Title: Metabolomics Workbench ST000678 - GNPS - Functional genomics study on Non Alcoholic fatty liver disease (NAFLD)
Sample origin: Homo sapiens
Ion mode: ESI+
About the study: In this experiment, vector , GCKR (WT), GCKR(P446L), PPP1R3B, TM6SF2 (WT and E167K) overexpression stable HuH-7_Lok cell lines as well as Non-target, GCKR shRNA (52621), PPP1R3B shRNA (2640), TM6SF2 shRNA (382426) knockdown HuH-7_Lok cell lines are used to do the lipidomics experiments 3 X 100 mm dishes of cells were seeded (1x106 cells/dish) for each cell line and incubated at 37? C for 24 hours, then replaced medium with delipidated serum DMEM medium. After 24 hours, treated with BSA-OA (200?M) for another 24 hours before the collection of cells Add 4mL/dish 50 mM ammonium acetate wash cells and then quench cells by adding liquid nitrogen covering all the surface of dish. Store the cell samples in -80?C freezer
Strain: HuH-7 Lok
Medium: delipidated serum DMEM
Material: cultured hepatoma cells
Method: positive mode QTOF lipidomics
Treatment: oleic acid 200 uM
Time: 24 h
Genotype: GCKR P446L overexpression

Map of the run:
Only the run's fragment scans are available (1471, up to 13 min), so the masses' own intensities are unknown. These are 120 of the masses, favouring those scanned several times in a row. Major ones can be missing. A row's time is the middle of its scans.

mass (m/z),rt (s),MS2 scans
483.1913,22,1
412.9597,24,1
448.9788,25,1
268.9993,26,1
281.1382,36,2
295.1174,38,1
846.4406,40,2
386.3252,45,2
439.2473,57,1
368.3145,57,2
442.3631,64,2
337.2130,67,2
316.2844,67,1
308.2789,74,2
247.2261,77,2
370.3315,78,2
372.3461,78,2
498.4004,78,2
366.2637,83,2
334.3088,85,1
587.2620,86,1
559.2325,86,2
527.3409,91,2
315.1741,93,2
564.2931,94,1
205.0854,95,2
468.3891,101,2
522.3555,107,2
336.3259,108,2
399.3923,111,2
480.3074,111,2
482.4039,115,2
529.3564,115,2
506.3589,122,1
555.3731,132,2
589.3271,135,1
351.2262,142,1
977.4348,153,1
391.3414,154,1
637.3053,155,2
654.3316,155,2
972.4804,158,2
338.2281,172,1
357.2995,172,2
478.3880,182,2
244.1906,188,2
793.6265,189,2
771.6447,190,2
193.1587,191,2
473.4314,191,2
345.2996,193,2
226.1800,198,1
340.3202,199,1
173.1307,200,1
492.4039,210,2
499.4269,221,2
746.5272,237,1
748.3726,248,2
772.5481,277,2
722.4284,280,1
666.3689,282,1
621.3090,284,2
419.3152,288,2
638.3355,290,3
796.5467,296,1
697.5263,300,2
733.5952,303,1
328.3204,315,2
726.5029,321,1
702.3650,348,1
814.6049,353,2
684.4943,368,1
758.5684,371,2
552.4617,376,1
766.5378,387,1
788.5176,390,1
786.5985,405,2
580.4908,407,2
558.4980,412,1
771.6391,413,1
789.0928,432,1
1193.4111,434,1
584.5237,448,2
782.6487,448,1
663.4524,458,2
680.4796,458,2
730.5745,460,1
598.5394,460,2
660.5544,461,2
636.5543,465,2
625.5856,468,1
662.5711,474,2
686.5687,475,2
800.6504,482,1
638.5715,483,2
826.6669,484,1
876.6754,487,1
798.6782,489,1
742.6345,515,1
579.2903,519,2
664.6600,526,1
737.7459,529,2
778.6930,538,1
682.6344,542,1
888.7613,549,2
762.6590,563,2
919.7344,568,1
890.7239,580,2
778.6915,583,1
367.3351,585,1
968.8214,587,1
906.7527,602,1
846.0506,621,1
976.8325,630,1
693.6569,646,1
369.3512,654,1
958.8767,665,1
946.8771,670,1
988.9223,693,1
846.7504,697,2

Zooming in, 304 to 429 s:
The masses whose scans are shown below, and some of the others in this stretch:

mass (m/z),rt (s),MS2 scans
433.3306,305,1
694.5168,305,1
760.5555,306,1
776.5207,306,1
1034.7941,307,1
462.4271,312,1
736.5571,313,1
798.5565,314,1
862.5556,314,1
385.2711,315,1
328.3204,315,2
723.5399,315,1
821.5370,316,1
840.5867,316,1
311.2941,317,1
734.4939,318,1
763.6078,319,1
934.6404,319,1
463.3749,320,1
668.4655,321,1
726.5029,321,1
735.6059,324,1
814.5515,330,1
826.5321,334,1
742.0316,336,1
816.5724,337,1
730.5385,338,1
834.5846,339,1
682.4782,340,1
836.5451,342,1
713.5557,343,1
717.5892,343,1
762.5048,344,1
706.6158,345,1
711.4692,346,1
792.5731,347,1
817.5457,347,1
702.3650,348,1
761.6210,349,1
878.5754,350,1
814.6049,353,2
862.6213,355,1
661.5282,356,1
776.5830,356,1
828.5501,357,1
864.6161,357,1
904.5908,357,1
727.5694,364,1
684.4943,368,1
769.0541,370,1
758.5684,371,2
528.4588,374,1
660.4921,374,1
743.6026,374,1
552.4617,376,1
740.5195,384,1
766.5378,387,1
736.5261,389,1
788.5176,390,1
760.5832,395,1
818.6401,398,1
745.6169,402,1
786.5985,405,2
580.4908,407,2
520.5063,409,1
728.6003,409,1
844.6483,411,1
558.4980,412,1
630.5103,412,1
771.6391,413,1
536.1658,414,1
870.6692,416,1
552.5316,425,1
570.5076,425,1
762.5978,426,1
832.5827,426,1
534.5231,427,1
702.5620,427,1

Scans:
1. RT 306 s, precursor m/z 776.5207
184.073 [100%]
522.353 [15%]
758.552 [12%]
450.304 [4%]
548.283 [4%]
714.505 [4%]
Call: Fragment formulas: 522.353 C26H53NO7P+, 184.073 C5H15NO4P+. Fragments are those of a phosphatidylcholine. Mass fits PC 36:7, C44H74NO8P, as [M+H]+.

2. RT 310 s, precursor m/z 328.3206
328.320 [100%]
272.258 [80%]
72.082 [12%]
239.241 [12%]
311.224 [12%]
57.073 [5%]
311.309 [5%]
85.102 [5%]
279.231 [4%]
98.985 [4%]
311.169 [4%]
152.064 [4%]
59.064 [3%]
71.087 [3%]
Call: Mass differences fit C4H8 to 272.258. Tentative composition C20H42NO2+. This scan alone may not settle the call.

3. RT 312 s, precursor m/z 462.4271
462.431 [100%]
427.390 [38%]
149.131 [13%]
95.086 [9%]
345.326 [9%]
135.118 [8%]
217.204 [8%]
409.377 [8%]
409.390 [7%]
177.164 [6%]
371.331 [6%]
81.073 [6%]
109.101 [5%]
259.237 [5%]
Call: Mass differences fit H2O + NH3 to 427.390. Tentative composition C30H56NO2+. This scan alone may not settle the call.

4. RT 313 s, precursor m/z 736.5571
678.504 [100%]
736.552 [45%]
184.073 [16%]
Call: Tentative composition C44H71N7NaO+. This scan alone may not settle the call.

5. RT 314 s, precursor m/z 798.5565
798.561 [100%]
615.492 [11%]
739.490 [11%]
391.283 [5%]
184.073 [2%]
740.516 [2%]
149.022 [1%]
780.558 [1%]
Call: Probably PC 34:1;O, C42H82NO9P, as [M+Na]+.

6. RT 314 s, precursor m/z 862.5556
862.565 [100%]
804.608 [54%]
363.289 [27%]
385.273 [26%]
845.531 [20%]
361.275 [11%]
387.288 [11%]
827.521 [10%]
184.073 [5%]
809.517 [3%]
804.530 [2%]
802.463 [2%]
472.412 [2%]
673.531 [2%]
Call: Mass differences fit NH3 to 845.531, H2O + NH3 to 827.521. Formula: undetermined. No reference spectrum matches.

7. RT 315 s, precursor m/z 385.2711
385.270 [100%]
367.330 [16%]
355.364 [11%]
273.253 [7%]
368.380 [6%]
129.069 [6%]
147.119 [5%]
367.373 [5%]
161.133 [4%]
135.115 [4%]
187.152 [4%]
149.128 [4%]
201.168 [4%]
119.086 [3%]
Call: Tentative composition C23H38NaO3+. The call may need more than this one scan.

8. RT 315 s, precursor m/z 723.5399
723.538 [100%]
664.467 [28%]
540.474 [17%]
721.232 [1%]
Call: Mass differences fit C3H9N to 664.467. A weak lead: SM 34:2;O2, C39H77N2O6P, [M+Na]+.

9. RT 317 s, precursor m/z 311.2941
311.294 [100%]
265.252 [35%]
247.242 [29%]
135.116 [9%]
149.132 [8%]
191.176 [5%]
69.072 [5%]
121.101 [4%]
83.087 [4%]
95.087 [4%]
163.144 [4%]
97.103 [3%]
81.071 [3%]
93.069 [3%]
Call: Assigned product ions: 265.252 C18H33O+, 247.242 C18H31+. C20H39O2+; most likely C20H38O2 as [M+H]+. No structure assigned. Likely class: Fatty Acyls.

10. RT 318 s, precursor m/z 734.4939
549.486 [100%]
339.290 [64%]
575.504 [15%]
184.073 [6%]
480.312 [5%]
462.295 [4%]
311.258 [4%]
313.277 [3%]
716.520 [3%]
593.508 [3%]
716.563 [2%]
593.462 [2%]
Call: Fragment formulas: 575.504 C37H67O4+, 549.486 C35H65O4+, 462.295 C23H45NO6P+, 339.290 C21H39O3+. Level 3: PS 32:1 | C38H72NO10P | [M+H]+.

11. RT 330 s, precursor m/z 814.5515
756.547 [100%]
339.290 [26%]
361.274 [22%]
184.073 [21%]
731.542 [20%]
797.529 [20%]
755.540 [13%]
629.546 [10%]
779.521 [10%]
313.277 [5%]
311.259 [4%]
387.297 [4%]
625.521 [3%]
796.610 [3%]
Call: Composition C44H81NO10P+; not identified further. This scan alone may not settle the call.

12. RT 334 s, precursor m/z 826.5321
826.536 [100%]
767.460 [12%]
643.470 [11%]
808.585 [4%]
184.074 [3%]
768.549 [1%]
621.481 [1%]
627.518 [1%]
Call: C46H78NNaO8P+; most likely C46H78NO8P as [M+Na]+. No structure assigned. Likely class: Glycerophospholipids.

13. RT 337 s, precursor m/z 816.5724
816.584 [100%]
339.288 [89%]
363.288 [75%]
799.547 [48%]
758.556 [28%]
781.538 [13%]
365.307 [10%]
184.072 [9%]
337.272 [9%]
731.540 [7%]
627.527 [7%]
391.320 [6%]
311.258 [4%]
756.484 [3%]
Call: Assigned product ions: 799.547 C44H80O10P+, 781.538 C44H78O9P+, 363.288 C23H39O3+, 339.288 C21H39O3+. C44H83NO10P+; most likely C44H79O10P as [M+NH4]+. No structure assigned. Likely class: Glycerophospholipids.

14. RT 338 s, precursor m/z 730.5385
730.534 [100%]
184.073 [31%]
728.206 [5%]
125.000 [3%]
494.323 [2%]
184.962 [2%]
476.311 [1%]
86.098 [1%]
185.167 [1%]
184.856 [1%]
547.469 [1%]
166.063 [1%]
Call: Assigned ions: 494.323 C24H49NO7P+, 184.073 C5H15NO4P+, 125.000 C2H6O4P+. Lipid: PC 32:2 (C40H76NO8P, [M+H]+).

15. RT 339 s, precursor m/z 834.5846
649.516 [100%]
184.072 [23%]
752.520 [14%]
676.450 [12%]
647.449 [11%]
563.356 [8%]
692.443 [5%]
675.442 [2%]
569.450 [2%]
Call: Tentative composition C44H85NO11P+. This ion alone may not settle the call.

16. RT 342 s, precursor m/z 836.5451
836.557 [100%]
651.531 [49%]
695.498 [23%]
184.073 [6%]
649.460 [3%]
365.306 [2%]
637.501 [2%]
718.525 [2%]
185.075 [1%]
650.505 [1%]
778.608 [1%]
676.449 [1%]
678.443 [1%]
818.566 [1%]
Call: Fragments: 695.498 C40H72O7P+, 649.460 C38H66O6P+. Level 3: PS 40:6 | C46H78NO10P | [M+H]+.

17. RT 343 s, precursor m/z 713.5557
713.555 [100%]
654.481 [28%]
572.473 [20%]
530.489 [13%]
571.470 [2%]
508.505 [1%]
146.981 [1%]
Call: Assigned ions: 654.481 C35H70NNaO6P+, 508.505 C33H66NO2+. [M+Na]+ of SM 33:0;O2, C38H79N2O6P.

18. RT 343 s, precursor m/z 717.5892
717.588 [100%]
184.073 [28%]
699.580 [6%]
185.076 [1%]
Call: Fragments: 699.580 C40H80N2O5P+, 184.073 C5H15NO4P+. Level 3: SM 35:1;O2 | C40H81N2O6P | [M+H]+.

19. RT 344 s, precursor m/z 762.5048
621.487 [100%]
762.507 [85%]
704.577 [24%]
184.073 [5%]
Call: Level 3: PE 38:7 | C43H72NO8P | [M+H]+.

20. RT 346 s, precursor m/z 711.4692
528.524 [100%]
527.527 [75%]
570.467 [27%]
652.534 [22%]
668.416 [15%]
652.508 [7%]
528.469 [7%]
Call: Tentative composition C38H73KO7P+. This ion alone may not settle the call.

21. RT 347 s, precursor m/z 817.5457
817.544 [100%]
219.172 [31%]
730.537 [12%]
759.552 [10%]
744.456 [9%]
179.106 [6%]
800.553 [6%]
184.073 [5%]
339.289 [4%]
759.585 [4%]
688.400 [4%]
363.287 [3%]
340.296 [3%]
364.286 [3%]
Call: Assigned product ions: 744.456 C44H62N3O7+, 340.296 C19H38N3O2+, 339.289 C21H39O3+, 179.106 C11H15O2+. Composition C48H73N4O7+; not identified further. Likely class: Benzene and substituted derivatives.
Candidates for C48H69N3O7 [M+NH4]+, with the chance of each: 8% CC(C)(C)c1cc(Cn2c(=O)n(Cc3cc(C(C)(C)C)c(O)c(C(C)(C)C)c3)c(=O)n(Cc3cc(C(C)(C)C)c(O)c(C(C)(C)CO)c3)c2=O)cc(C(C)(C)C)c1O (in silico); 6% CC(C)(C)c1cc(Cn2c(=O)n(Cc3cc(C(C)(C)C)c(O)c(C(C)(C)C)c3)c(=O)n(Cc3cc(C(C)(C)C)c(O)c(C(C)(C)C)c3O)c2=O)cc(C(C)(C)C)c1O (in silico); 86% something else

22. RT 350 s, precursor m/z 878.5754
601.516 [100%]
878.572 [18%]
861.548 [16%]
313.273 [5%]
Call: Assigned product ions: 861.548 C45H82O13P+, 601.516 C39H69O4+, 313.273 C19H37O3+. C45H85NO13P+; most likely C45H81O13P as [M+NH4]+. No structure assigned. Likely class: Glycerophospholipids.

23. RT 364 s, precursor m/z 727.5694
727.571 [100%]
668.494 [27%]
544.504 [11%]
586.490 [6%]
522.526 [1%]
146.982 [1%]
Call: Mass differences fit C3H9N to 668.494. Candidate ion formulas, none certain: C39H81N2NaO6P+, score 0.13. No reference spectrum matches.

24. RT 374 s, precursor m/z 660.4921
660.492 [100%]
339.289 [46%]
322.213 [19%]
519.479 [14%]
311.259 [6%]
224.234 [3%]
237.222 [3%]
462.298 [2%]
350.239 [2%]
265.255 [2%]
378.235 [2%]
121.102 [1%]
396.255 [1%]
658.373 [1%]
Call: Fragments: 519.479 C34H63O3+, 339.289 C21H39O3+, 322.213 C15H33NO4P+, 311.259 C19H35O3+. C36H71NO7P+; most likely C36H70NO7P as [M+H]+. No structure assigned.

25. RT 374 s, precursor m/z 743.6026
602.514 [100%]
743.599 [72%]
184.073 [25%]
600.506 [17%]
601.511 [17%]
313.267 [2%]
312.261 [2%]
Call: Candidate ion formulas, none certain: C42H84N2O6P+, score 0.11. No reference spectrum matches.

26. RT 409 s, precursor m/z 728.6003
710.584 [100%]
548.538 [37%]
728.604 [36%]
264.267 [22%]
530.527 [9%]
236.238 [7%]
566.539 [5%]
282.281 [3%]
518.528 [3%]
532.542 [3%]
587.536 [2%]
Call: Mass differences fit C6H12O6 to 548.538. Peaks explained: 548.538 C36H70NO2+, 530.527 C36H68NO+, 264.267 C18H34N+. Composition C42H82NO8+; not identified further.

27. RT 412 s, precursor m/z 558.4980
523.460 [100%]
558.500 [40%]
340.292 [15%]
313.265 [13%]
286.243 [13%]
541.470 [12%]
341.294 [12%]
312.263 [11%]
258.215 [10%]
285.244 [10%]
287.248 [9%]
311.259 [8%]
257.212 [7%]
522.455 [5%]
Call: Mass differences fit NH3 to 541.470, H2O + NH3 to 523.460. Tentative composition C33H66NO5+. The selected precursor is its M+2 isotope peak.

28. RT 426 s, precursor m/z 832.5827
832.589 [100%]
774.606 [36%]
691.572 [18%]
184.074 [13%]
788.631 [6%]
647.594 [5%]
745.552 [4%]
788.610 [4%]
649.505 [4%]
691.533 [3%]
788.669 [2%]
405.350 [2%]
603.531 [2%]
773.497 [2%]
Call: Assigned product ions: 745.552 C45H78O6P+, 691.533 C45H71O5+, 647.594 C42H79O4+, 603.531 C39H71O4+. Tentative composition C48H83NO8P+.

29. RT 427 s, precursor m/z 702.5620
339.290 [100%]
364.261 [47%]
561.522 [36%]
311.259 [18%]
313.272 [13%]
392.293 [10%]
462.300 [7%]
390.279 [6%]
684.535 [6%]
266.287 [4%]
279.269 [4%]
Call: Candidate ion formulas, none certain: C43H76NO6+, score 0.22. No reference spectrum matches.

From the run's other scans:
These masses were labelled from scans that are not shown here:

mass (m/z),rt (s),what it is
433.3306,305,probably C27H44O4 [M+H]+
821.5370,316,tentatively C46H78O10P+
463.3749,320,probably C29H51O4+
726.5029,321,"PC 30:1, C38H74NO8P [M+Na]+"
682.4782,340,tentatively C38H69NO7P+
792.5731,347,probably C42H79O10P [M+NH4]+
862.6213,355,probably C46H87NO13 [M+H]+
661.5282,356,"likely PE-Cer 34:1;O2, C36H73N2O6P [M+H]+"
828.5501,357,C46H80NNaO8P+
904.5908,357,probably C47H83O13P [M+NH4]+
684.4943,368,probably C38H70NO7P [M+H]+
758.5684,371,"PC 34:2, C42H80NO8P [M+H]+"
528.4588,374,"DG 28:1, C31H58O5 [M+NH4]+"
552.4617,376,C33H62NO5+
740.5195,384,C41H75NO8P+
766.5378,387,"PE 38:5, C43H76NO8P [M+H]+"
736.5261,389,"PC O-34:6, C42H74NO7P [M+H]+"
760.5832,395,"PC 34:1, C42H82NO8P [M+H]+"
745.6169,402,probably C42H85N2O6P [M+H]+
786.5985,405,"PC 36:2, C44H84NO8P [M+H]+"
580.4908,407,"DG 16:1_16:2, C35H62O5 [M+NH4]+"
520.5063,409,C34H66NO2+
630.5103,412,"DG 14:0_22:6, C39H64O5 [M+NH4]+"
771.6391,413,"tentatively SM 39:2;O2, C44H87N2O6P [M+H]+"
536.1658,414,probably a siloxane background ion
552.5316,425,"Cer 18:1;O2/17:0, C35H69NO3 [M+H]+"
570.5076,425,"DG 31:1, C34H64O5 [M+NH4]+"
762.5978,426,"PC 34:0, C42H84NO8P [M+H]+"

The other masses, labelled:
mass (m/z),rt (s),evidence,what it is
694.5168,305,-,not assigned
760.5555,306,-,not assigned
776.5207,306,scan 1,"PC 36:7, C44H74NO8P [M+H]+"
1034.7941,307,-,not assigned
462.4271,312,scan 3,tentatively C30H56NO2+
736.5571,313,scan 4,tentatively C44H71N7NaO+
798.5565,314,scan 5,"likely PC 34:1;O, C42H82NO9P [M+Na]+"
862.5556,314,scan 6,not assigned
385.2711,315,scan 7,tentatively C23H38NaO3+
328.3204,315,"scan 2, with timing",probably [M+NH4]+ of the molecule that gives 311.2941 (C20H38O2)
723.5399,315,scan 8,"tentatively SM 34:2;O2, C39H77N2O6P [M+Na]+"
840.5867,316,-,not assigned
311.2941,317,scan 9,probably C20H38O2 [M+H]+
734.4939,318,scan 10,"PS 32:1, C38H72NO10P [M+H]+"
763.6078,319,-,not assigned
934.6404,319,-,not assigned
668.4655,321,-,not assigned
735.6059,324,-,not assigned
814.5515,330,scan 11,probably C44H81NO10P+
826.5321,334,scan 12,probably C46H78NO8P [M+Na]+
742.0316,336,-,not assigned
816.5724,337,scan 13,probably C44H79O10P [M+NH4]+
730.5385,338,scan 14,"PC 32:2, C40H76NO8P [M+H]+"
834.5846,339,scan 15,tentatively C44H85NO11P+
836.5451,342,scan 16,"PS 40:6, C46H78NO10P [M+H]+"
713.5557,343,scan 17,"SM 33:0;O2, C38H79N2O6P [M+Na]+"
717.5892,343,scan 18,"SM 35:1;O2, C40H81N2O6P [M+H]+"
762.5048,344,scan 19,"PE 38:7, C43H72NO8P [M+H]+"
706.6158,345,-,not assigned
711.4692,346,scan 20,tentatively C38H73KO7P+
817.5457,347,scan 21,C48H73N4O7+
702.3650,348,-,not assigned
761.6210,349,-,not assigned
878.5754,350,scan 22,probably C45H81O13P [M+NH4]+
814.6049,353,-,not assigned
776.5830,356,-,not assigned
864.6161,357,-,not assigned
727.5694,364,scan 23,not assigned
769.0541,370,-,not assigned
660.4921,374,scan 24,probably C36H70NO7P [M+H]+
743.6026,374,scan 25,not assigned
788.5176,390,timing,probably [M+Na]+ of the molecule that gives 766.5378 (PE 38:5)
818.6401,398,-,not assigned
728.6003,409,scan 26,probably C42H82NO8+
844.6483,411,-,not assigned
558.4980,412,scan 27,perhaps an isotope peak of C33H66NO5+
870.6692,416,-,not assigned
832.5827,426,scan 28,tentatively C48H83NO8P+
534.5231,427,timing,probably [M+H-H2O]+ of the molecule that gives 552.5316 (Cer 18:1;O2/17:0)
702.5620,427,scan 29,not assigned

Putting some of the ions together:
- At 317 s, 2 masses probably come from one molecule, C20H38O2: 311.2941 [M+H]+ and 328.3204 [M+NH4]+.
- At 387 s, 2 masses probably come from one molecule, PE 38:5 (C43H76NO8P): 766.5378 [M+H]+ and 788.5176 [M+Na]+.
- At 425 s, 2 masses probably come from one molecule, Cer 18:1;O2/17:0 (C35H69NO3): 552.5316 [M+H]+ and 534.5231 [M+H-H2O]+.